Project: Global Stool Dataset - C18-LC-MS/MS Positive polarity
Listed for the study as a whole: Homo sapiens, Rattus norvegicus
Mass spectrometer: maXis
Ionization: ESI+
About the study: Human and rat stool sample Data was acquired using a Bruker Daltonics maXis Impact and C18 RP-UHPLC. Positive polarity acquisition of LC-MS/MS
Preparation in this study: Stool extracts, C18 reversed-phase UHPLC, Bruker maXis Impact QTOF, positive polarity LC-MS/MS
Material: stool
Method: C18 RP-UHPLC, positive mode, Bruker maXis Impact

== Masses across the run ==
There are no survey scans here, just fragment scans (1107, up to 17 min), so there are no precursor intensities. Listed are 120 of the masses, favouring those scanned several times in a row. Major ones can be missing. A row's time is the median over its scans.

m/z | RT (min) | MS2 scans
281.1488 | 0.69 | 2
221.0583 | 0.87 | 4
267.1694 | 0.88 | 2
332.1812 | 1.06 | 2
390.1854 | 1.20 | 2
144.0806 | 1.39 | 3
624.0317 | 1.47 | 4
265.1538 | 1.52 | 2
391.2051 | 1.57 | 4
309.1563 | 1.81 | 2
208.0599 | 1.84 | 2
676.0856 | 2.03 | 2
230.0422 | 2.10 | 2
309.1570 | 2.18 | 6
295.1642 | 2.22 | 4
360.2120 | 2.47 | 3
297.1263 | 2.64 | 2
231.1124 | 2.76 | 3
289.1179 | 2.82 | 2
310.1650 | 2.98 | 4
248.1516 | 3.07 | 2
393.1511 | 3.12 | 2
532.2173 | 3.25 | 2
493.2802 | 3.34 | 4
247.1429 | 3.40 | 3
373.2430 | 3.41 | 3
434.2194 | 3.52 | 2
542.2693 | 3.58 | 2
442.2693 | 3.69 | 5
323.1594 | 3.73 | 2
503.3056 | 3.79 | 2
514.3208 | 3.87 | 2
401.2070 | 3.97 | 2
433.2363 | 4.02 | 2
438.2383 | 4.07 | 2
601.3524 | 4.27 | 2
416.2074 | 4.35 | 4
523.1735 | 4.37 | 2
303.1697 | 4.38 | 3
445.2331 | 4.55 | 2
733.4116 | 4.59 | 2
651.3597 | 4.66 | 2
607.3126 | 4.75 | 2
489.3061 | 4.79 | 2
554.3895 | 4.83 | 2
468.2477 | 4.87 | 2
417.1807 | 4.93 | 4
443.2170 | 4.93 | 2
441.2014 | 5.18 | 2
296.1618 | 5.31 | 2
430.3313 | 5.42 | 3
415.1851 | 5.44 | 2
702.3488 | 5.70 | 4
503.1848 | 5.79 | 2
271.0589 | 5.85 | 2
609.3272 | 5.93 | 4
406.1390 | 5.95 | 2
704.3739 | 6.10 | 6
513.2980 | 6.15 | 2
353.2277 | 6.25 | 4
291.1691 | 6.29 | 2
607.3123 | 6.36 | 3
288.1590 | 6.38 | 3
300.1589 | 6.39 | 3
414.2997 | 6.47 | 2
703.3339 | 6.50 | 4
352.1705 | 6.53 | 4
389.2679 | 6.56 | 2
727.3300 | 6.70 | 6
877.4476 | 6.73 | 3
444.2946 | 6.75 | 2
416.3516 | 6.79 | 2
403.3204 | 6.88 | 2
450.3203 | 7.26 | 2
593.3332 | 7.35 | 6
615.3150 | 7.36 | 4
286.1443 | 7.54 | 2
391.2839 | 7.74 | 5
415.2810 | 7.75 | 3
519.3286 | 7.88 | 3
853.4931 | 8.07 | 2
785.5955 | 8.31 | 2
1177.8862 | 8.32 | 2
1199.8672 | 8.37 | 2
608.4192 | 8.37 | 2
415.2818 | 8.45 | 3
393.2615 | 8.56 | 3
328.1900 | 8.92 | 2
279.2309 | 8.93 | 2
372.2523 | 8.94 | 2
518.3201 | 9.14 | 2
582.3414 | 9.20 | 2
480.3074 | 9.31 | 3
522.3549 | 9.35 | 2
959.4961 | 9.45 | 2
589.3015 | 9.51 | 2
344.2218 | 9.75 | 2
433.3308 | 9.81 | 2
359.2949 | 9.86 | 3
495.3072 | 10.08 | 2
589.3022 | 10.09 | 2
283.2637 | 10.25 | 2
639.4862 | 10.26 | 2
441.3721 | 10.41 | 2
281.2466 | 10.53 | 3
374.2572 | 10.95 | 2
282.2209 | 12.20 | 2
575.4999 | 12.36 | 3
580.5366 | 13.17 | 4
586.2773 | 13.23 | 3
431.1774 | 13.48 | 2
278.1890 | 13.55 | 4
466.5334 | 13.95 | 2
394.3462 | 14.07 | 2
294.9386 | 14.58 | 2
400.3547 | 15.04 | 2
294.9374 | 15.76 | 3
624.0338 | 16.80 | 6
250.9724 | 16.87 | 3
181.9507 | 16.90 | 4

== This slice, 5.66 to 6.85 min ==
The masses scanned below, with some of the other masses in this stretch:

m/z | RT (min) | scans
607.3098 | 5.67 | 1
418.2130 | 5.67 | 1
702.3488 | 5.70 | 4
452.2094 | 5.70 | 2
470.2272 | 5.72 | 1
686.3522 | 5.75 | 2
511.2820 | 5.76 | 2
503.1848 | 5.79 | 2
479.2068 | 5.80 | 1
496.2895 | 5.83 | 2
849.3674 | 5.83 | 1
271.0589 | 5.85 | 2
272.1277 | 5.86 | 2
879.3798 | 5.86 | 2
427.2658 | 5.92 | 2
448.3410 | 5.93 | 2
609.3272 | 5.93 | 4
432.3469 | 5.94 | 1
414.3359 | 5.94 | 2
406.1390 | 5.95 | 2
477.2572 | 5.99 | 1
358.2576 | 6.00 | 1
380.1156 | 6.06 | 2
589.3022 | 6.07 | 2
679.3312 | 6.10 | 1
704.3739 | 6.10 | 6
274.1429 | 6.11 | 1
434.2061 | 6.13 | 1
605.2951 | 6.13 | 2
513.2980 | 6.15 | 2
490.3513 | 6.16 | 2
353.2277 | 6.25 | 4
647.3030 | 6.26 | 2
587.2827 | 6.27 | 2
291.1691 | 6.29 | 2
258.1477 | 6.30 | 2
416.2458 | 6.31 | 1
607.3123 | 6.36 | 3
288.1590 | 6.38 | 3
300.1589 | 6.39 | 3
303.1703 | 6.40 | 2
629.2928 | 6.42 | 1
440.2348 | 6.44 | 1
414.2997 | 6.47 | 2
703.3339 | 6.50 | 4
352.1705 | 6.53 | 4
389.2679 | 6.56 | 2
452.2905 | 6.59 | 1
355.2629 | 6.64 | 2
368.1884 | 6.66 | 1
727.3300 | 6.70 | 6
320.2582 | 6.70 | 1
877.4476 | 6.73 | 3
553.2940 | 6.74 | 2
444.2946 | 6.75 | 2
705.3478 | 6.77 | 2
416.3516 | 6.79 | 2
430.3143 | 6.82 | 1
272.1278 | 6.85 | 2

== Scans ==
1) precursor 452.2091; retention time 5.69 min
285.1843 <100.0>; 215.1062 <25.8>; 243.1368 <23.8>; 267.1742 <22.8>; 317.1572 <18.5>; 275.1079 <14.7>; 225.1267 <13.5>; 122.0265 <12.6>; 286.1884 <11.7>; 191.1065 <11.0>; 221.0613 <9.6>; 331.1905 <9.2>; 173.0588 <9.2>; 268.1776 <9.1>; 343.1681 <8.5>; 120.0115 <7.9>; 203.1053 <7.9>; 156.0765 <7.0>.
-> Ion C23H34NO6S+, likely [M+H]+ of C23H33NO6S; structure open. (p = 0.91). Likely class: Prenol lipids.
Peaks: 120.0115 = C3H6NO2S+ | 122.0265 = C3H8NO2S+ | 173.0588 = C11H9O2+ | 191.1065 = C12H15O2+ | 203.1053 = C13H15O2+ | 215.1062 = C14H15O2+ | 225.1267 = C16H17O+ | 243.1368 = C16H19O2+ | 267.1742 = C19H23O+ (loss of C4H11NO5S) | 285.1843 = C19H25O2+ (loss of C4H9NO4S) | 317.1572 = C19H25O2S+ (loss of C4H9NO4) | 331.1905 = C20H27O4+ (loss of C3H7NO2S)

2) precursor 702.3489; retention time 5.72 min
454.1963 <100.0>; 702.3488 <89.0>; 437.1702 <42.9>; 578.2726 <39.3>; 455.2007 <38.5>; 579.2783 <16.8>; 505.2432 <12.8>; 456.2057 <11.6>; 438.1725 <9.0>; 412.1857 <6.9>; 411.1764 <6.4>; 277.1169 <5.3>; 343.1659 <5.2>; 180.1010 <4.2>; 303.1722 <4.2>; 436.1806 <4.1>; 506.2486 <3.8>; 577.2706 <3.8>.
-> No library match. Candidate ion formulas, none certain: C41H47F3N3O4+ 0.84. The first would be C41H46F3N3O4 as [M+H]+. Under C41H47F3N3O4+: assigned product ions: 343.1659 C22H22F3+, 277.1169 C14H17N2O4+, 180.1010 C10H14NO2+.

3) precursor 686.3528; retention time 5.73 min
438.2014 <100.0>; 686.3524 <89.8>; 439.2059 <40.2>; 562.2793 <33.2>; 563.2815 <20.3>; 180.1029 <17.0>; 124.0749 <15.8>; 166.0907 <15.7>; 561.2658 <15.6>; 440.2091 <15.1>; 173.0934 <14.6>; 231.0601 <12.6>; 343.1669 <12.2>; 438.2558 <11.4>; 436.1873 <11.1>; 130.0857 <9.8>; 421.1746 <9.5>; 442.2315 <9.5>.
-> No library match. No confident formula. Low-mass fragments fit 130.0857 C6H12NO2+.

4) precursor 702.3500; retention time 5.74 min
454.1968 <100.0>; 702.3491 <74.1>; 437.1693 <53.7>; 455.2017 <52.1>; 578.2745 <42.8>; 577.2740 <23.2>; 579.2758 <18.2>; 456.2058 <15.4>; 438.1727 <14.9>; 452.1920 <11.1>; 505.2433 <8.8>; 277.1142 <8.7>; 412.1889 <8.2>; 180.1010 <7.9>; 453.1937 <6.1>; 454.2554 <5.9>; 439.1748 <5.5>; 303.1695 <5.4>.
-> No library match. Candidate ion formulas, none certain: C41H47F3N3O4+ 0.83. The first would be C41H46F3N3O4 as [M+H]+. Under C41H47F3N3O4+: peaks explained: 577.2740 C38H38FO4+, 180.1010 C10H14NO2+.

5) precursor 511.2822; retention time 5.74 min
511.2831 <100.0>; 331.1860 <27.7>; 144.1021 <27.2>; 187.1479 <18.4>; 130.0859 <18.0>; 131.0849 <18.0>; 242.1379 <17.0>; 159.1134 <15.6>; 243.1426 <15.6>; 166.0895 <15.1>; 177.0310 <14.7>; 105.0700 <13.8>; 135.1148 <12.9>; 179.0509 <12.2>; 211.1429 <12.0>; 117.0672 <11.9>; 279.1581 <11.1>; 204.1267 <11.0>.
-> [M+H]+ of C26H42N2O6S; a weak lead is Leukotriene d4 methyl ester, CCCCCC=CCC=CC=CC=CC(SCC(N)C(=O)NCC(=O)O)C(O)CCCC(=O)OC or something close to it. (p = 0.50).
Ranked candidates for C26H42N2O6S [M+H]+: Leukotriene d4 methyl ester, CCCCCC=CCC=CC=CC=CC(SCC(N)C(=O)NCC(=O)O)C(O)CCCC(=O)OC, p=40% | not listed, p=60%
Peaks: 105.0700 = C8H9+ | 130.0859 = C6H12NO2+ | 131.0849 = C10H11+ | 144.1021 = C7H14NO2+ | 166.0895 = C6H16NO2S+ | 187.1479 = C14H19+ | 211.1429 = C11H19N2O2+ | 242.1379 = C12H20NO4+ | 279.1581 = C16H23O4+ | 331.1860 = C15H27N2O6+ (loss of C11H16S) | 511.2831 = precursor

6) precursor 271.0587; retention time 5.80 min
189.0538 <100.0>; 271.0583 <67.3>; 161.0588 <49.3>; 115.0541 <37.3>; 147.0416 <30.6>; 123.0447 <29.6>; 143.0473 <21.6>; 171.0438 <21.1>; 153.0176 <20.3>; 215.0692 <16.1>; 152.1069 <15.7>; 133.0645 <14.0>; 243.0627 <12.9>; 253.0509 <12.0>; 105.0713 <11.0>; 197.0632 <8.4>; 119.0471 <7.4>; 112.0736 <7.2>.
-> Composition C15H11O5+; not identified further. A better scan would help confirm this. (p = 0.91).
Peaks: 115.0541 = C9H7+ (loss of C6H4O5) | 123.0447 = C7H7O2+ (loss of C8H4O3) | 153.0176 = C7H5O4+ (loss of C8H6O) | 171.0438 = C11H7O2+ (loss of C4H4O3) | 189.0538 = C11H9O3+ (loss of C4H2O2) | 215.0692 = C13H11O3+ (loss of C2O2) | 271.0583 = precursor

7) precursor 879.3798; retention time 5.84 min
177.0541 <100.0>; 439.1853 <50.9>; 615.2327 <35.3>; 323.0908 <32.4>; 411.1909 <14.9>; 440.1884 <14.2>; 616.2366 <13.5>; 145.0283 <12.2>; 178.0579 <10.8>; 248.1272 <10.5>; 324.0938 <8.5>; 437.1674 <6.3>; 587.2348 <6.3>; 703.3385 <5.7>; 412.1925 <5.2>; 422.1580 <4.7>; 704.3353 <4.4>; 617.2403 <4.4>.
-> Ion C48H55N4O12+, likely [M+H]+ of C48H54N4O12; structure open. (p = 0.73).
Peaks: 145.0283 = C9H5O2+ | 177.0541 = C10H9O3+ | 248.1272 = C14H18NO3+ | 411.1909 = C23H27N2O5+ | 422.1580 = C24H24NO6+ | 439.1853 = C24H27N2O6+ | 615.2327 = C34H35N2O9+

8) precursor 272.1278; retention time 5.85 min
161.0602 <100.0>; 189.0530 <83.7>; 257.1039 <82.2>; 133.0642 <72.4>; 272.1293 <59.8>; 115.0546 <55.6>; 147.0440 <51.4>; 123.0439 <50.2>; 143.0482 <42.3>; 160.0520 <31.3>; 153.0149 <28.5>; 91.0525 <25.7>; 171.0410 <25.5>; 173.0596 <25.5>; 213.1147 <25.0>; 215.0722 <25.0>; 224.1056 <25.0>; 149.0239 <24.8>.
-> Tentative composition C16H18NO3+. (p = 0.89).
Ranked candidates for C16H17NO3 [M+H]+: Higenamine, Oc1ccc(CC2NCCc3cc(O)c(O)cc32)cc1, p=10% | not listed, p=90%
Peaks: 115.0546 = C9H7+ (loss of C7H11NO3) | 123.0439 = C7H7O2+ (loss of C9H11NO) | 133.0642 = C9H9O+ (loss of C7H9NO2) | 143.0482 = C10H7O+ (loss of C6H11NO2) | 147.0440 = C9H7O2+ (loss of C7H11NO) | 160.0520 = C10H8O2+• | 161.0602 = C10H9O2+ (loss of C6H9NO) | 173.0596 = C11H9O2+ (loss of C5H9NO) | 189.0530 = C11H9O3+ (loss of C5H9N) | 213.1147 = C14H15NO+• | 224.1056 = C15H14NO+ (loss of CH4O2) | 257.1039 = C15H15NO3+• | 272.1293 = precursor

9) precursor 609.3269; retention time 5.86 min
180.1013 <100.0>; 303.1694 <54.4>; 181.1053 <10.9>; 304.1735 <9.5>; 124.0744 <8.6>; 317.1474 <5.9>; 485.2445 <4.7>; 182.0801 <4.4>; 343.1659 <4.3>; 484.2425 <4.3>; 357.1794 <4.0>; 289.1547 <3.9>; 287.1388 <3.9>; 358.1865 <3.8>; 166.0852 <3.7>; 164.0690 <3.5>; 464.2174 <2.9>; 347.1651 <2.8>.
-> Ion C33H45N4O7+, likely [M+H]+ of C33H44N4O7; structure open. (p = 0.84). Likely class: Tetrapyrroles and derivatives.
Peaks: 180.1013 = C10H14NO2+ | 182.0801 = C9H12NO3+ | 303.1694 = C17H23N2O3+ | 317.1474 = C17H21N2O4+ | 484.2425 = C26H34N3O6+ (loss of C7H11NO)

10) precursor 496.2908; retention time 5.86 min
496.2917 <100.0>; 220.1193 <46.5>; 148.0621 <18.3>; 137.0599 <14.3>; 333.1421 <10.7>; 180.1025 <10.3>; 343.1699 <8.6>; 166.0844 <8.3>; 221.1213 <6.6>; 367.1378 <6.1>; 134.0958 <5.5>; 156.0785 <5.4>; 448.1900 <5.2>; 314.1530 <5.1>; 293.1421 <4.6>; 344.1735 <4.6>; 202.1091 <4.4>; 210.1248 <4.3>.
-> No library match. No confident formula. Low-mass fragments fit 137.0599 C8H9O2+, 134.0958 C9H12N+.

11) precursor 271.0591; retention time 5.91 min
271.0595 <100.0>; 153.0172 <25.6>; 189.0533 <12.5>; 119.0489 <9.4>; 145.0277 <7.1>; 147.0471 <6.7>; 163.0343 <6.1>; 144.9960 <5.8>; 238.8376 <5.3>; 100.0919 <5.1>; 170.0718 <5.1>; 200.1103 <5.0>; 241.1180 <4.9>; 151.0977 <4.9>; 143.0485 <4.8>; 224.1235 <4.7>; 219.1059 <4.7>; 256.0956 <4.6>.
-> Tentative composition C15H11O5+.

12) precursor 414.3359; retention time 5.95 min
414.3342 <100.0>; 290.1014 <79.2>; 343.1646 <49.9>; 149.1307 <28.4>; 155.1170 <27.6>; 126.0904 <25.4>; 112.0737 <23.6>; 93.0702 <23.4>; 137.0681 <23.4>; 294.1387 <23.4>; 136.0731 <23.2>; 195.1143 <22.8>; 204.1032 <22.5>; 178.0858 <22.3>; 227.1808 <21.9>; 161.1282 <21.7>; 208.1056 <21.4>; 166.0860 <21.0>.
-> Tentative composition C27H44NO2+. Much of the strong signal is not assigned to this ion.

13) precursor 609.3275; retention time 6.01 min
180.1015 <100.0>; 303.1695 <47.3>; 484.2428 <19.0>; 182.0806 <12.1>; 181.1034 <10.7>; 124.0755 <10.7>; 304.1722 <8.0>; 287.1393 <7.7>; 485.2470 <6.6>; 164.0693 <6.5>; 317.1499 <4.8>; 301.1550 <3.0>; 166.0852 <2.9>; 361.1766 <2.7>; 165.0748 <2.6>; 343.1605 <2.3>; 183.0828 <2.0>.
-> Ion C33H45N4O7+, likely [M+H]+ of C33H44N4O7; structure open. (p = 0.85). Likely class: Tetrapyrroles and derivatives.
Peaks: 124.0755 = C7H10NO+ | 164.0693 = C9H10NO2+ | 180.1015 = C10H14NO2+ | 182.0806 = C9H12NO3+ | 287.1393 = C16H19N2O3+ | 303.1695 = C17H23N2O3+ | 317.1499 = C17H21N2O4+ | 484.2428 = C26H34N3O6+ (loss of C7H11NO)

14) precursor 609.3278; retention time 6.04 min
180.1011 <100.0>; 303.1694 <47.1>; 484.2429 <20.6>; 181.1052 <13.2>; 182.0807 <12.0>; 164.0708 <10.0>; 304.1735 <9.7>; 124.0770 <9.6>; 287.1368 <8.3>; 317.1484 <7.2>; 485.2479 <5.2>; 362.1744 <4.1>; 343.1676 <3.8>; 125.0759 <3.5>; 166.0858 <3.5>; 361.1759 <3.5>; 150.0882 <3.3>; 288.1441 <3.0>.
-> Ion C33H45N4O7+, likely [M+H]+ of C33H44N4O7; structure open. (p = 0.84). Likely class: Tetrapyrroles and derivatives.
Peaks: 164.0708 = C9H10NO2+ | 180.1011 = C10H14NO2+ | 182.0807 = C9H12NO3+ | 303.1694 = C17H23N2O3+ | 317.1484 = C17H21N2O4+ | 362.1744 = C23H24NO3+ | 484.2429 = C26H34N3O6+ (loss of C7H11NO)

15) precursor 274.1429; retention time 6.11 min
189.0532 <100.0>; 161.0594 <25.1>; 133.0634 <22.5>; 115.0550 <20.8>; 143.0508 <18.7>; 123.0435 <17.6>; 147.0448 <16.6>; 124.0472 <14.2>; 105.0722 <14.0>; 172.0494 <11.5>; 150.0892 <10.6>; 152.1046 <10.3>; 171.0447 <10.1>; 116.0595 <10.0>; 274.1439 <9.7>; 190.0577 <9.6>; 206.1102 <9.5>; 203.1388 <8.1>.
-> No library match. No confident formula. Low-mass fragments fit 123.0435 C7H7O2+.

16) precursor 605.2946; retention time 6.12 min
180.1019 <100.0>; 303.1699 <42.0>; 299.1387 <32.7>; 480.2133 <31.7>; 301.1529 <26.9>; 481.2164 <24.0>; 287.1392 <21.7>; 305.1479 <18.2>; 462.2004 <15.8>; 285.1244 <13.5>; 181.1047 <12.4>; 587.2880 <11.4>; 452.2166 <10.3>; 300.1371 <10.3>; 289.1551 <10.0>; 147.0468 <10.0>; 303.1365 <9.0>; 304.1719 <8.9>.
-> Ion C33H41N4O7+, likely [M+H]+ of C33H40N4O7; structure open. (p = 0.95). Likely class: Tetrapyrroles and derivatives.
Peaks: 180.1019 = C10H14NO2+ | 285.1244 = C19H15N3+• | 287.1392 = C16H19N2O3+ | 299.1387 = C17H19N2O3+ | 300.1371 = C21H18NO+ | 301.1529 = C17H21N2O3+ | 303.1365 = C21H19O2+ | 303.1699 = C17H23N2O3+ | 305.1479 = C16H21N2O4+ | 452.2166 = C25H30N3O5+ (loss of C8H11NO2) | 462.2004 = C26H28N3O5+ (loss of C7H13NO2)

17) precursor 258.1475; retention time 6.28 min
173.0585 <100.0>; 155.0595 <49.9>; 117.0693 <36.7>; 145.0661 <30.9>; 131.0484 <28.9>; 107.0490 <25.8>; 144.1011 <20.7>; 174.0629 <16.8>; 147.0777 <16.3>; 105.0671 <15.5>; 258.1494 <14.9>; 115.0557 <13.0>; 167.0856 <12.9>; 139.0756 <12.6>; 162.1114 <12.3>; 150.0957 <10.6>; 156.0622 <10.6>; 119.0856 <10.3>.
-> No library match. No confident formula. Low-mass fragments fit 167.0856 C13H11+, 139.0756 C8H11O2+, 119.0856 C9H11+, 117.0693 C9H9+, 107.0490 C7H7O+.

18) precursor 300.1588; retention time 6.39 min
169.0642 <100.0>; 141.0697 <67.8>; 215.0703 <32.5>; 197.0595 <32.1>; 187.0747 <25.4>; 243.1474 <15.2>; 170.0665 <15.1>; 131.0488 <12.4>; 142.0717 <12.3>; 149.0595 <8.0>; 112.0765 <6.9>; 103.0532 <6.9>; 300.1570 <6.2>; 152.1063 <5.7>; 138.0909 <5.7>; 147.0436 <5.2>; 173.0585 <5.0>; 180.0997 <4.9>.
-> Composition C18H22NO3+; not identified further. (p = 1.00).
Peaks: 103.0532 = C8H7+ (loss of C10H15NO3) | 131.0488 = C9H7O+ (loss of C9H15NO2) | 138.0909 = C8H12NO+ (loss of C10H10O2) | 141.0697 = C11H9+ (loss of C7H13NO3) | 147.0436 = C9H7O2+ (loss of C9H15NO) | 149.0595 = C9H9O2+ (loss of C9H13NO) | 152.1063 = C9H14NO+ (loss of C9H8O2) | 169.0642 = C12H9O+ (loss of C6H13NO2) | 173.0585 = C11H9O2+ (loss of C7H13NO) | 187.0747 = C12H11O2+ (loss of C6H11NO) | 197.0595 = C13H9O2+ (loss of C5H13NO) | 215.0703 = C13H11O3+ (loss of C5H11N) | 300.1570 = precursor

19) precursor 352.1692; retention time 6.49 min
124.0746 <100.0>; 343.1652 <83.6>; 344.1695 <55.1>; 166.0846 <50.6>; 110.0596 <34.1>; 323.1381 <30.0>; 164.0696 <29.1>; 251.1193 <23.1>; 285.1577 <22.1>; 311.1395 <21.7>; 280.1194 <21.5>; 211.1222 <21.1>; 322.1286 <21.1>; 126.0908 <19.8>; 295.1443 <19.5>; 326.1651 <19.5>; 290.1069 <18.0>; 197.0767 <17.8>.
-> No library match. No confident formula. Low-mass fragments fit 126.0908 C7H12NO+, 110.0596 C6H8NO+.

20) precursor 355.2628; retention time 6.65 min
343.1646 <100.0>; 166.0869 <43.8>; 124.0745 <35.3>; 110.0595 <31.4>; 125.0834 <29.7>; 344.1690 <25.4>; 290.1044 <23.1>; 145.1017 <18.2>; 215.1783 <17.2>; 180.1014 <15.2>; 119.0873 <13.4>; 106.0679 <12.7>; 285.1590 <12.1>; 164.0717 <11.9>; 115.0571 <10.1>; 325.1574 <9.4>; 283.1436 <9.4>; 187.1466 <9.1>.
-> Tentative composition C24H35O2+. Much of the strong signal is not assigned to this ion.

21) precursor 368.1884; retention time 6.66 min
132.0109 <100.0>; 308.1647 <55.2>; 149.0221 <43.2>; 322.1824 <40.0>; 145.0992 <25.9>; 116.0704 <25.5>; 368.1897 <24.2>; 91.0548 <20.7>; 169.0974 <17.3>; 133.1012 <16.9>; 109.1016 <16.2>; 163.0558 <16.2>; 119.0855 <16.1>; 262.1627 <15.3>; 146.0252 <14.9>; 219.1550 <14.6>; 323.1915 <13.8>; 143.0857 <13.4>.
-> Tentative composition C19H30NO4S+. (p = 0.80).
Peaks: 91.0548 = C7H7+ | 109.1016 = C8H13+ | 116.0704 = C5H10NO2+ | 119.0855 = C9H11+ | 132.0109 = C4H6NO2S+ | 133.1012 = C10H13+ | 143.0857 = C11H11+ | 149.0221 = C8H5O3+ | 262.1627 = C16H24NS+ (loss of C3H6O4) | 322.1824 = C18H28NO2S+ (loss of CH2O2) | 323.1915 = C18H29NO2S+• | 368.1897 = precursor

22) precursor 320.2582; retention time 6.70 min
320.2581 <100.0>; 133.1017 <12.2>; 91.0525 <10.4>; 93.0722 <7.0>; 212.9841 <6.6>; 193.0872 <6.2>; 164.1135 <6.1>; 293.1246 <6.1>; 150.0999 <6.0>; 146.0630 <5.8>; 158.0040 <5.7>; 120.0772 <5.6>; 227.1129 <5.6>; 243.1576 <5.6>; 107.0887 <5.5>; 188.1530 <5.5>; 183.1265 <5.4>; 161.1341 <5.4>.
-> Tentative composition C20H34NO2+.

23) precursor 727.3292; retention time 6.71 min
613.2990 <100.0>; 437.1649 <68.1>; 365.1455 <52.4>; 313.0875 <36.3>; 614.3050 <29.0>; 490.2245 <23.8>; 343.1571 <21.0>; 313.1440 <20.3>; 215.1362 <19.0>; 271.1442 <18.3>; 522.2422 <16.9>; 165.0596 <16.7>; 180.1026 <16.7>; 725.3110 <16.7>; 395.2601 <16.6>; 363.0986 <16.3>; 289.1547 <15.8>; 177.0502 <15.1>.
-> Ion C38H48N4NaO9+, likely [M+Na]+ of C38H48N4O9; structure open. (p = 0.72). Likely class: Tetrapyrroles and derivatives. A better scan would help confirm this.
Peaks: 177.0502 = C5H9N2O5+ | 215.1362 = C8H20N2NaO3+ | 313.1440 = C20H17N4+ | 343.1571 = C12H24N4NaO6+ | 363.0986 = C23H16NaO3+ | 437.1649 = C19H25N4O8+

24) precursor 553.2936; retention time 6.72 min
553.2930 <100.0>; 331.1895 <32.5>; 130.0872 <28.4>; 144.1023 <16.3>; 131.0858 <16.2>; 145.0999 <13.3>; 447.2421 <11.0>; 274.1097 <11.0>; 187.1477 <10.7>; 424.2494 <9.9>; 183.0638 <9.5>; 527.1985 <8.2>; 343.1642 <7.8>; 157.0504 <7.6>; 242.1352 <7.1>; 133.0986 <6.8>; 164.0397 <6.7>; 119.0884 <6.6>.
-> Tentative composition C28H45N2O7S+. This ion alone may not settle the call. (p = 0.55).
Peaks: 119.0884 = C6H15S+ | 131.0858 = C10H11+ | 144.1023 = C7H14NO2+ | 145.0999 = C11H13+ | 164.0397 = C8H8N2S+• | 183.0638 = C9H11O4+ | 187.1477 = C14H19+ | 274.1097 = C12H20NO4S+ | 331.1895 = C20H27O4+ | 343.1642 = C19H23N2O4+ | 424.2494 = C23H38NO4S+ (loss of C5H7NO3) | 447.2421 = C25H37NO4S+• | 553.2930 = precursor

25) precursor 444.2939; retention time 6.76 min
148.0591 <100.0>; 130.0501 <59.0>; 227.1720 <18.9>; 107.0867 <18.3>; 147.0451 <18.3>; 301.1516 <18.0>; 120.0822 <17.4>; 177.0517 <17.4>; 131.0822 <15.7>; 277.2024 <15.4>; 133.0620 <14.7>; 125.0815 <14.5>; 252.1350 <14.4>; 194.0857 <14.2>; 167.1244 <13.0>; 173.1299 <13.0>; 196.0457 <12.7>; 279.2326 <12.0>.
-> Tentative composition C23H42NO7+. A better scan would help confirm this.

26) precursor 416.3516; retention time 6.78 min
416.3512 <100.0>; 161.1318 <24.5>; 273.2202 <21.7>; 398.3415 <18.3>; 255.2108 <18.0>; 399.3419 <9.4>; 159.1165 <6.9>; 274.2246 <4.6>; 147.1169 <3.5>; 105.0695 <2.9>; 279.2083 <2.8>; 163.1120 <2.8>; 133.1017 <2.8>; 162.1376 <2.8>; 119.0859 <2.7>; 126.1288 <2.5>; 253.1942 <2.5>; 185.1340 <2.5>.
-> Likely Tomatidine, CC1CCC2(NC1)OC1CC3C4CCC5CC(O)CCC5(C)C4CCC3(C)C1C2C (C27H45NO2, [M+H]+). (p = 0.86). Likely class: Steroids and steroid derivatives.
Ranked candidates for C27H45NO2 [M+H]+: Tomatidine, CC1CCC2(NC1)OC1CC3C4CCC5CC(O)CCC5(C)C4CCC3(C)C1C2C, p=86% | not listed, p=14%
Peaks: 105.0695 = C8H9+ | 119.0859 = C9H11+ | 133.1017 = C10H13+ | 147.1169 = C11H15+ | 159.1165 = C12H15+ | 161.1318 = C12H17+ | 163.1120 = C11H15O+ | 255.2108 = C19H27+ (loss of C8H19NO2) | 273.2202 = C19H29O+ (loss of C8H17NO) | 398.3415 = C27H44NO+ (loss of H2O) | 416.3512 = precursor

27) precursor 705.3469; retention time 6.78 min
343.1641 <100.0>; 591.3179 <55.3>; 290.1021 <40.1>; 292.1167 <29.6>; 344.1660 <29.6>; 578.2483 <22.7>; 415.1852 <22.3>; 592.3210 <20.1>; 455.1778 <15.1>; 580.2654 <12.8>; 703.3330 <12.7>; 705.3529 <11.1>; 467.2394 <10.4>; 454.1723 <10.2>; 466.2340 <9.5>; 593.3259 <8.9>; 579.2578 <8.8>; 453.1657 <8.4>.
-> Comes out with scan 23, and the two masses fit one molecule, C38H48N4O9, as [M+Na]+ there and [M+H]+ here. The ion is then C38H49N4O9+.
Peaks: 290.1021 = C15H16NO5+ | 292.1167 = C15H18NO5+ | 343.1641 = C19H23N2O4+ | 415.1852 = C22H27N2O6+ | 453.1657 = C24H25N2O7+ | 454.1723 = C24H26N2O7+• | 455.1778 = C19H27N4O9+ | 578.2483 = C31H36N3O8+ (loss of C7H13NO) | 579.2578 = C33H39O9+ (loss of C5H10N4) | 705.3529 = precursor

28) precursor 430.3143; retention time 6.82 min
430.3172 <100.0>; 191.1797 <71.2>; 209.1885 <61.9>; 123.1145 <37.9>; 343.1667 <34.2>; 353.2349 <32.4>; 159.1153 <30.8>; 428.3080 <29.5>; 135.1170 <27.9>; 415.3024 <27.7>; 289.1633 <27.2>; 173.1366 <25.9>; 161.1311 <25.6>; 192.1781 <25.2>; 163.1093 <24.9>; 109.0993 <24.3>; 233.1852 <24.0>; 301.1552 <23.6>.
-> Tentative composition C23H44NO6+. A better scan would help confirm this. Much of the strong signal is not assigned to this ion.

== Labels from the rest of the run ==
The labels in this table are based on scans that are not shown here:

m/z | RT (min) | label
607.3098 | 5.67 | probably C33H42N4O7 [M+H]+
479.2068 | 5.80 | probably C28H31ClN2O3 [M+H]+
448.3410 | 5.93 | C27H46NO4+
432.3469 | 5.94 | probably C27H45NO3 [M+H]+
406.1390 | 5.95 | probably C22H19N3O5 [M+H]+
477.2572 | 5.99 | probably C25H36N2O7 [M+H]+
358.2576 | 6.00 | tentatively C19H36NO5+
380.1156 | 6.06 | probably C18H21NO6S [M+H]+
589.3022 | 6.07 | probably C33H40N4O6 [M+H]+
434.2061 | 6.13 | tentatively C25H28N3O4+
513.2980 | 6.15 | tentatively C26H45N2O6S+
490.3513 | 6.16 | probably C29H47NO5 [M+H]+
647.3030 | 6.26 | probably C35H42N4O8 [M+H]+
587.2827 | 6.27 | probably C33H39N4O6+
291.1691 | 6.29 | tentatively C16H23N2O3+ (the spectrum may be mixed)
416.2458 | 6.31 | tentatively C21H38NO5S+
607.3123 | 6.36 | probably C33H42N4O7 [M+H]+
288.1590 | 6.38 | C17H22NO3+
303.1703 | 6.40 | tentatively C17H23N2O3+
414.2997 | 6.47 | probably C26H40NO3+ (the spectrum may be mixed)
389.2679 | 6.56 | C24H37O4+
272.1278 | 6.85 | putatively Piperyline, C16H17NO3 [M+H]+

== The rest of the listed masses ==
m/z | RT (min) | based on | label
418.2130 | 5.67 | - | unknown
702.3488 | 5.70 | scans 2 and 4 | unknown
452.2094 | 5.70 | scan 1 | probably C23H33NO6S [M+H]+
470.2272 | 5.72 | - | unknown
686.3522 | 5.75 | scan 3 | unknown
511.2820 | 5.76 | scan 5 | tentatively Leukotriene d4 methyl ester or an isomer, C26H42N2O6S [M+H]+
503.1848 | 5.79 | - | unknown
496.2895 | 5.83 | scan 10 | unknown
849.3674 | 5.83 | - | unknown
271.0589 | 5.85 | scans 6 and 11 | probably C15H11O5+
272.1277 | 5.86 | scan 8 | tentatively C16H18NO3+
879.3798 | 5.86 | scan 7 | probably C48H54N4O12 [M+H]+
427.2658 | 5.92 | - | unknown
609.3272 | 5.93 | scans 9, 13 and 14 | probably C33H44N4O7 [M+H]+
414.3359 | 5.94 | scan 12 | tentatively C27H44NO2+ (the spectrum may be mixed)
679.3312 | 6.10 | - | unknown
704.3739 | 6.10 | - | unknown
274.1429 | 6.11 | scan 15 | unknown
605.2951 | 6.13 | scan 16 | probably C33H40N4O7 [M+H]+
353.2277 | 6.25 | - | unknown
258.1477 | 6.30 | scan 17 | unknown
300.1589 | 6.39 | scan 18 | C18H22NO3+
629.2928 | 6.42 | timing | probably [M+Na]+ of the molecule that gives 607.3123 (C33H42N4O7)
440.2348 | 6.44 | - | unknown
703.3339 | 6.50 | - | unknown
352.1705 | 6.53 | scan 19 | unknown
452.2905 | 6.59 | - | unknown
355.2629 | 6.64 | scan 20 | tentatively C24H35O2+ (the spectrum may be mixed)
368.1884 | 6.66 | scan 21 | tentatively C19H30NO4S+
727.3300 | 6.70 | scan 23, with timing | probably [M+Na]+ of the molecule that gives 705.3478 (C38H48N4O9)
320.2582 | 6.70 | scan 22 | tentatively C20H34NO2+
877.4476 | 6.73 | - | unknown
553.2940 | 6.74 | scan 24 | tentatively C28H45N2O7S+
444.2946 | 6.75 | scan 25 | tentatively C23H42NO7+
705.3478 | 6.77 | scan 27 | probably C38H48N4O9 [M+H]+
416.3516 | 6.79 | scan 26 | likely Tomatidine, C27H45NO2 [M+H]+
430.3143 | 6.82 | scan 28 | tentatively C23H44NO6+ (the spectrum may be mixed)

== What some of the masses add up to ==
- At 6.36 min, 2 masses probably come from one molecule, C33H42N4O7: 607.3123 [M+H]+ and 629.2928 [M+Na]+.
- At 6.77 min, 2 masses probably come from one molecule, C38H48N4O9: 705.3478 [M+H]+ and 727.3300 [M+Na]+.